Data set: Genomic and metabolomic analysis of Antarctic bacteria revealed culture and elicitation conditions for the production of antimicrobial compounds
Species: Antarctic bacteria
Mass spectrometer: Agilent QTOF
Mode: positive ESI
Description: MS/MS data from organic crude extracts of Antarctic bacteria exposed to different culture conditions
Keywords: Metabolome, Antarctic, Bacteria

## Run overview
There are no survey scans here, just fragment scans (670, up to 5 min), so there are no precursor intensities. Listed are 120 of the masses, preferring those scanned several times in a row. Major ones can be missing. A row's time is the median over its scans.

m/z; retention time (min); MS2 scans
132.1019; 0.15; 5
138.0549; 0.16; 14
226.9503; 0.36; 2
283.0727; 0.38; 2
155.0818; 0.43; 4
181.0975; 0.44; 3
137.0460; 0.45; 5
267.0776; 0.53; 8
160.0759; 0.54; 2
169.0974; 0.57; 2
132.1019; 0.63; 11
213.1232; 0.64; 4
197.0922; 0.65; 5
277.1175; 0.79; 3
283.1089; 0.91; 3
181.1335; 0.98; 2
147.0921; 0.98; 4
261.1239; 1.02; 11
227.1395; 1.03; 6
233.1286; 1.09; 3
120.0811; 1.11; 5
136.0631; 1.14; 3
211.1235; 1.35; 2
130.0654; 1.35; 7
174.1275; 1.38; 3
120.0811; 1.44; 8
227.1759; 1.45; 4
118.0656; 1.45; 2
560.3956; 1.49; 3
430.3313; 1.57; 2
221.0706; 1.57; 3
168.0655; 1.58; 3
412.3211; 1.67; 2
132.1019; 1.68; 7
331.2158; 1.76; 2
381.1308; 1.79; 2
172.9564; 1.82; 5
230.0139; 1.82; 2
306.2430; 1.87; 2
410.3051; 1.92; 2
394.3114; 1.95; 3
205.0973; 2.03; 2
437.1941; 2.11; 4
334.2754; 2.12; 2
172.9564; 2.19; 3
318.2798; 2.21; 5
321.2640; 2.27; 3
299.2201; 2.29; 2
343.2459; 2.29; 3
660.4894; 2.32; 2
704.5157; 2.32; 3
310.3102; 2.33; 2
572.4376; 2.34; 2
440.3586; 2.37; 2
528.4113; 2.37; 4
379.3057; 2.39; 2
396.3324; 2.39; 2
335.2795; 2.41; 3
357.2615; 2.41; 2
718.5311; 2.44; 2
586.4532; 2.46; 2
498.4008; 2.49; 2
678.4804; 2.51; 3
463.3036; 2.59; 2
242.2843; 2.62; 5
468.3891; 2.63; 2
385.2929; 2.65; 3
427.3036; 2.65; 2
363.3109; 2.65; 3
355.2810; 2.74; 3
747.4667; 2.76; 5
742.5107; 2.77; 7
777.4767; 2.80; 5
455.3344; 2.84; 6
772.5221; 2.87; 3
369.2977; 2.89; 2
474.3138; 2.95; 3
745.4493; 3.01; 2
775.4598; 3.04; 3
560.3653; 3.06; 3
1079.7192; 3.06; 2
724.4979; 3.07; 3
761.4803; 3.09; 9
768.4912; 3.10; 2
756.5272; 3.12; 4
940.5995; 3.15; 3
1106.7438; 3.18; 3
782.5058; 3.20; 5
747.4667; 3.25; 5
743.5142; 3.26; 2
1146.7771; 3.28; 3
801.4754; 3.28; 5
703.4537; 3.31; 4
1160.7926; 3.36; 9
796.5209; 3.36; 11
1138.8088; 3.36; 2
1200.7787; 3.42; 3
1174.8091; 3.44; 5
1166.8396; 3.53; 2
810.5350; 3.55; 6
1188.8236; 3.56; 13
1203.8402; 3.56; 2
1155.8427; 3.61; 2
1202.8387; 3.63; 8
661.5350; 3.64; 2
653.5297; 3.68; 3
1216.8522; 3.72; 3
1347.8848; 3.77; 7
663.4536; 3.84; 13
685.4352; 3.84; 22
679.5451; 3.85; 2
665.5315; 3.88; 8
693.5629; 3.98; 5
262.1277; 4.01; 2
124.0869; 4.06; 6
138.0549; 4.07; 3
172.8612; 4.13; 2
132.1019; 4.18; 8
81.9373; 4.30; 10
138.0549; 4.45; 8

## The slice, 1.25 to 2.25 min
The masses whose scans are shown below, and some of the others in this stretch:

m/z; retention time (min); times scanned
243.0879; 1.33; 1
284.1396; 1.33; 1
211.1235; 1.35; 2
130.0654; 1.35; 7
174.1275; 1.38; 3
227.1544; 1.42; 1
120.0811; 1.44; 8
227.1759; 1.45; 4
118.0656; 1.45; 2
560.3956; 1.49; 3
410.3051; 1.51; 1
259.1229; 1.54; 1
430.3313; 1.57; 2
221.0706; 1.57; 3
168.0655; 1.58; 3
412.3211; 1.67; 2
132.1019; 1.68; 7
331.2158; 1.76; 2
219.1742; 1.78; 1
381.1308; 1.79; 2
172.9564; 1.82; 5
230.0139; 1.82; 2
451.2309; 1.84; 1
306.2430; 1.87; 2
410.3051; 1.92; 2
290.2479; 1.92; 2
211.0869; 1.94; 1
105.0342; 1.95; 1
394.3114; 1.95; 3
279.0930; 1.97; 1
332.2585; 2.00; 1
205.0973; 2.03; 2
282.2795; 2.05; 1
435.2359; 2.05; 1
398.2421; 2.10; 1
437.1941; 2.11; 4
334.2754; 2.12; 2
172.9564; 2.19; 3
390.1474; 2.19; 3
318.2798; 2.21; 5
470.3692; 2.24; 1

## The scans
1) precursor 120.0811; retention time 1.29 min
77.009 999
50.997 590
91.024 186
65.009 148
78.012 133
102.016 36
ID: Best ion formula, uncertain: C8H10N+. A better scan would help confirm this. Much of the strong signal is not assigned to this ion.

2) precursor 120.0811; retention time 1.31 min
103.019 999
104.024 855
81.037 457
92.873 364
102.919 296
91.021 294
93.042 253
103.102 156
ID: Best ion formula, uncertain: C8H10N+. A better scan would help confirm this.

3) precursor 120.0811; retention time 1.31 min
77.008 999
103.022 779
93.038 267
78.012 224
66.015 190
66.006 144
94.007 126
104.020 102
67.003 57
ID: Best ion formula, uncertain: C8H10N+. Possibly formed in the source. Much of the strong signal is not assigned to this ion.

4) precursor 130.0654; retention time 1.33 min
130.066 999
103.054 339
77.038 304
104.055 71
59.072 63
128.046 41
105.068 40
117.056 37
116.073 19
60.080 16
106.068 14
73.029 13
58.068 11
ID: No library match. Candidate ion formulas, none certain: C9H8N+, score 0.91. If C9H8N+: assigned product ions: 103.054 C8H7+, 77.038 C6H5+. Losses from the precursor: HCN to 103.054.

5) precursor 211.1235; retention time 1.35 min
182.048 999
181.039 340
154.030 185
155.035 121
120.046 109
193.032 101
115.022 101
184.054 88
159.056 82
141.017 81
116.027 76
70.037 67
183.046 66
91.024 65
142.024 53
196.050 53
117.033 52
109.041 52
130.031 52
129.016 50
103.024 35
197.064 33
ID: Best ion formula, uncertain: C14H15N2+. A better scan would help confirm this. Much of the strong signal is not assigned to this ion.

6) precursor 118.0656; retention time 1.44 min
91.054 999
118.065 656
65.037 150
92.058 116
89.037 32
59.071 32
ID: [M+H]+ of INDOLE (C8H7N); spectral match. c1cc2ccccc2[nH]1. Class: Organoheterocyclic compounds > Indoles and derivatives.
Peak formulas, by exact mass: 65.037 C5H5+ (loss of C3H3N); 91.054 C7H7+ (loss of HCN); 118.065 C8H8N+ precursor

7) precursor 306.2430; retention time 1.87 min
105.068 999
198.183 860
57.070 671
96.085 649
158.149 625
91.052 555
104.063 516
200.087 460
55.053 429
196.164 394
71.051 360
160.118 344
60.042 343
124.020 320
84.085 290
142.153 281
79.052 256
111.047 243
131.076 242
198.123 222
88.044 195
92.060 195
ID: Best ion formula, uncertain: C19H32NO2+. Much of the strong signal is not assigned to this ion.

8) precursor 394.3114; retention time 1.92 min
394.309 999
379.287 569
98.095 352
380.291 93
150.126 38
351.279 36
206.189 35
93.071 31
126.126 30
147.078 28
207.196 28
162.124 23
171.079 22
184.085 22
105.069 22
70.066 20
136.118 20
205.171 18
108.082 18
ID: Best ion formula, uncertain: C27H40NO+.
Peak formulas, by exact mass: 93.071 C7H9+; 98.095 C6H12N+; 126.126 C8H16N+; 150.126 C10H16N+; 206.189 C14H24N+; 394.309 C27H40NO+ precursor
Chance of each structure for C27H39NO [M+H]+: CC1CCC2C(C)C3C(CC4C5CCC6=CC(=O)C=CC6(C)C5CCC43C)N2C1 (in silico) 0.16; something else 0.84

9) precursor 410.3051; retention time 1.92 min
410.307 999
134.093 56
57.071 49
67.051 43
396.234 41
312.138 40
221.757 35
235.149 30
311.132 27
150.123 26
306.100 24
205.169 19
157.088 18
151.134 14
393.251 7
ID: Best ion formula, uncertain: C27H40NO2+. A better scan would help confirm this.

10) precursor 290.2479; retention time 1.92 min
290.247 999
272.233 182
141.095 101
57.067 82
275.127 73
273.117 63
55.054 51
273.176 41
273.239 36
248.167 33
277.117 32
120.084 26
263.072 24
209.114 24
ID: Best ion formula, uncertain: C19H32NO+.

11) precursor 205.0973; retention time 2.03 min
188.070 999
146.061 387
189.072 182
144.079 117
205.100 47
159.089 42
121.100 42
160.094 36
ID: Likely Tryptophan, NC(Cc1c[nH]c2ccccc12)C(=O)O (C11H12N2O2, [M+H]+). Class: Indoles and derivatives.
Peak formulas, by exact mass: 121.100 C9H13+ (loss of C2N2O2); 144.079 C10H10N+ (loss of CH3NO2); 146.061 C9H8NO+ (loss of C2H5NO); 188.070 C11H10NO2+ (loss of NH3)
Chance of each structure for C11H12N2O2 [M+H]+: Tryptophan, NC(Cc1c[nH]c2ccccc12)C(=O)O 0.83; something else 0.17

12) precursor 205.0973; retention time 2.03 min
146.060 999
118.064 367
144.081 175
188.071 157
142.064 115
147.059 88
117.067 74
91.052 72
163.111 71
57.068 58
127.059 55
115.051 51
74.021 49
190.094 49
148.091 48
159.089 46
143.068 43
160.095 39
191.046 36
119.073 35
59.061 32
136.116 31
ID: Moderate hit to Tryptophan, NC(Cc1c[nH]c2ccccc12)C(=O)O; C11H12N2O2 as [M+H]+. The formula is firmer than the structure. Class: Organoheterocyclic compounds > Indoles and derivatives.
Peak formulas, by exact mass: 115.051 C4H7N2O2+ (loss of C7H6); 117.067 C4H9N2O2+ (loss of C7H4); 118.064 C8H8N+ (loss of C3H5NO2); 142.064 C10H8N+ (loss of CH5NO2); 144.081 C10H10N+ (loss of CH3NO2); 146.060 C9H8NO+ (loss of C2H5NO); 188.071 C11H10NO2+ (loss of NH3)

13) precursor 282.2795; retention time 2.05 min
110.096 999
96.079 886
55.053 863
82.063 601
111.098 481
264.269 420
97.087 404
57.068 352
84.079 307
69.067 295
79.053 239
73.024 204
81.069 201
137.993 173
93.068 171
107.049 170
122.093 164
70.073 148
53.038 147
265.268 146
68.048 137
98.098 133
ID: Best ion formula, uncertain: C18H36NO+.
Peak formulas, by exact mass: 53.038 C4H5+; 55.053 C4H7+; 68.048 C4H6N+; 79.053 C6H7+; 81.069 C6H9+; 93.068 C7H9+; 96.079 C6H10N+; 110.096 C7H12N+; 264.269 C18H34N+ (loss of H2O)

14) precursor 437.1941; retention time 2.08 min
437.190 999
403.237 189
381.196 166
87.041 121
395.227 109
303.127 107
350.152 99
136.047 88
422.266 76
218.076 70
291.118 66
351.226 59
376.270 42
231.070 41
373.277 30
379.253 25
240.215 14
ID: Best ion formula, uncertain: C24H30NaO6+. This ion alone may not settle the call.

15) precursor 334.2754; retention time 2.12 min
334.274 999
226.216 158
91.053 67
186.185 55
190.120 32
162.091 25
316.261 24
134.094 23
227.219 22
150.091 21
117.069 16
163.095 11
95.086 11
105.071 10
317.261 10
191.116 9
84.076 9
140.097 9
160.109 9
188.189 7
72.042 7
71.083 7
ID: Composition C21H36NO2+; not identified further.
Peak formulas, by exact mass: 91.053 C7H7+; 95.086 C7H11+; 105.071 C8H9+; 117.069 C9H9+; 150.091 C9H12NO+; 162.091 C10H12NO+; 186.185 C11H24NO+; 226.216 C14H28NO+; 316.261 C21H34NO+ (loss of H2O); 334.274 C21H36NO2+ precursor

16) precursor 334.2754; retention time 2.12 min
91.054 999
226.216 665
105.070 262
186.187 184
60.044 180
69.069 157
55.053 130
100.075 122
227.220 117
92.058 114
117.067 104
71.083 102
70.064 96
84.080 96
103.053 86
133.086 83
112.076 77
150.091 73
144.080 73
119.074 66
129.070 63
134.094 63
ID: Composition C21H36NO2+; not identified further.
Peak formulas, by exact mass: 55.053 C4H7+; 60.044 C2H6NO+; 69.069 C5H9+; 70.064 C4H8N+; 84.080 C5H10N+; 91.054 C7H7+; 100.075 C5H10NO+; 103.053 C8H7+; 105.070 C8H9+; 112.076 C6H10NO+; 129.070 C10H9+; 144.080 C10H10N+; 150.091 C9H12NO+; 226.216 C14H28NO+

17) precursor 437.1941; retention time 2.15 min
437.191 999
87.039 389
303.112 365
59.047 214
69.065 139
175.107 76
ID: Best ion formula, uncertain: C24H30NaO6+. This ion alone may not settle the call.

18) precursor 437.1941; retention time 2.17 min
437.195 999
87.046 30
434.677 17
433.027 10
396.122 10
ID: Best ion formula, uncertain: C24H30NaO6+. This ion alone may not settle the call.

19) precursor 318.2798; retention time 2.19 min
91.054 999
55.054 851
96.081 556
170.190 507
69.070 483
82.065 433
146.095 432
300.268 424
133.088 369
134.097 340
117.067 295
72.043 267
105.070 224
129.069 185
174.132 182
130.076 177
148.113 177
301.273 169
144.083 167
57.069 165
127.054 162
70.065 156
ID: Composition C21H36NO+; not identified further.
Peak formulas, by exact mass: 55.054 C4H7+; 57.069 C4H9+; 69.070 C5H9+; 70.065 C4H8N+; 72.043 C3H6NO+; 82.065 C5H8N+; 91.054 C7H7+; 96.081 C6H10N+; 105.070 C8H9+; 127.054 C10H7+; 129.069 C10H9+; 134.097 C9H12N+; 146.095 C10H12N+; 170.190 C11H24N+; 300.268 C21H34N+ (loss of H2O)

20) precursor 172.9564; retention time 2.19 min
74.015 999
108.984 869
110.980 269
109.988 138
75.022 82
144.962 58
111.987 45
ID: Best ion formula, uncertain: C7H3Cl2O+.
Chance of each structure for C7H4Cl2O2 [M+H-H2O]+: 2,6-dichlorobenzoic acid, O=C(O)c1c(Cl)cccc1Cl 0.45; something else 0.55

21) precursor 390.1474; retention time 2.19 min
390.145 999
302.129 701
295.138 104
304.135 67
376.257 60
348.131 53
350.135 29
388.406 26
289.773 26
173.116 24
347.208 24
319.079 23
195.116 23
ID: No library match. Candidate ion formulas, none certain: C20H25NO5P+, score 0.16.

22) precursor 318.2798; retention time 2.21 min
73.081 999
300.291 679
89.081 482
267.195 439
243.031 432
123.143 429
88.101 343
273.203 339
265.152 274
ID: Composition C21H36NO+; not identified further. A better scan would help confirm this.

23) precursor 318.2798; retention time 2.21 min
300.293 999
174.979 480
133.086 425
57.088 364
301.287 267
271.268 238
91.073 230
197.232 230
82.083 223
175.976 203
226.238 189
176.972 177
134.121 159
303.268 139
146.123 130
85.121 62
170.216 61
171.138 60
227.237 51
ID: Composition C21H36NO+; not identified further. A better scan would help confirm this.

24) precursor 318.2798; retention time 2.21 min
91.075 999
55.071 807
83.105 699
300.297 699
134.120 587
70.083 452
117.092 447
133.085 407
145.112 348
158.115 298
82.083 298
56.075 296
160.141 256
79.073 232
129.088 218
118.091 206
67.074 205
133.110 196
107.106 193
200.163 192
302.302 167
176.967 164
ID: Best ion formula, uncertain: C21H36NO+. A better scan would help confirm this. Much of the strong signal is not assigned to this ion.

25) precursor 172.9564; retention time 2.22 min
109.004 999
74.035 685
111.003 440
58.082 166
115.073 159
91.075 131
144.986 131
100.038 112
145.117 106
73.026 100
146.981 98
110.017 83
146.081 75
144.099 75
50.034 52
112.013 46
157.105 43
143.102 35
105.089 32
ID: Likely inorganic or metal-containing ion. A better scan would help confirm this.

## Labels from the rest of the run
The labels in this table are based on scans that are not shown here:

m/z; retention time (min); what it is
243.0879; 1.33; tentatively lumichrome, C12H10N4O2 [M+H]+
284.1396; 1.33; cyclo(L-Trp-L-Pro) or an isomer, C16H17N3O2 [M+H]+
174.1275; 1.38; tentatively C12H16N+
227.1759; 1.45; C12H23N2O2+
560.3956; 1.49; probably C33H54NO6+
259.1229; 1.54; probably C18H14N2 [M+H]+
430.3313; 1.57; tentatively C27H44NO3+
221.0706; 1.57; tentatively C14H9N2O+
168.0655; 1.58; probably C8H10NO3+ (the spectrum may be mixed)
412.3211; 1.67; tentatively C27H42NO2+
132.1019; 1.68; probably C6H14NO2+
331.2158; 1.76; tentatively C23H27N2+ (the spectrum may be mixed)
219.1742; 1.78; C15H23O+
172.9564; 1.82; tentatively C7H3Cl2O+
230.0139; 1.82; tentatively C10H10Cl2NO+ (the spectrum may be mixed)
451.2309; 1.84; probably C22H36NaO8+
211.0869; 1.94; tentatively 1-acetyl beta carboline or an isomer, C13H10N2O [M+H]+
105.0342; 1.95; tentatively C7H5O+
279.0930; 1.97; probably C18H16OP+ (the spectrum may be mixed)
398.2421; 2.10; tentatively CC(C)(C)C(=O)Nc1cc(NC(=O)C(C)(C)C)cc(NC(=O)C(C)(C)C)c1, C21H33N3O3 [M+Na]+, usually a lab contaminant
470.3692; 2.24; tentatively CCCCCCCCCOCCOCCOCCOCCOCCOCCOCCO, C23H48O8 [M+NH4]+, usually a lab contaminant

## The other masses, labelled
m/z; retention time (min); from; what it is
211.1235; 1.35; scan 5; tentatively C14H15N2+ (the spectrum may be mixed)
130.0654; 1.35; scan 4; no label
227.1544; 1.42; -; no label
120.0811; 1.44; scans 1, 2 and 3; tentatively C8H10N+ (the spectrum may be mixed)
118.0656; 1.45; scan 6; putatively INDOLE, C8H7N [M+H]+
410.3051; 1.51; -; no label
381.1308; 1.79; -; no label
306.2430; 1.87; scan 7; tentatively C19H32NO2+ (the spectrum may be mixed)
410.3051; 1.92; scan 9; tentatively C27H40NO2+
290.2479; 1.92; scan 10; tentatively C19H32NO+
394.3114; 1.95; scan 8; tentatively C27H40NO+
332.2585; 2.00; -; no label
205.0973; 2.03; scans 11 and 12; likely Tryptophan, C11H12N2O2 [M+H]+
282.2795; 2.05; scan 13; tentatively C18H36NO+
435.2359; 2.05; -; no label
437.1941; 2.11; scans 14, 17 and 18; tentatively C24H30NaO6+
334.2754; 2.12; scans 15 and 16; C21H36NO2+
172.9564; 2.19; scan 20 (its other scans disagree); tentatively C7H3Cl2O+
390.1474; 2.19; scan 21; no label
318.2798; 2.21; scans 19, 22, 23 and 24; C21H36NO+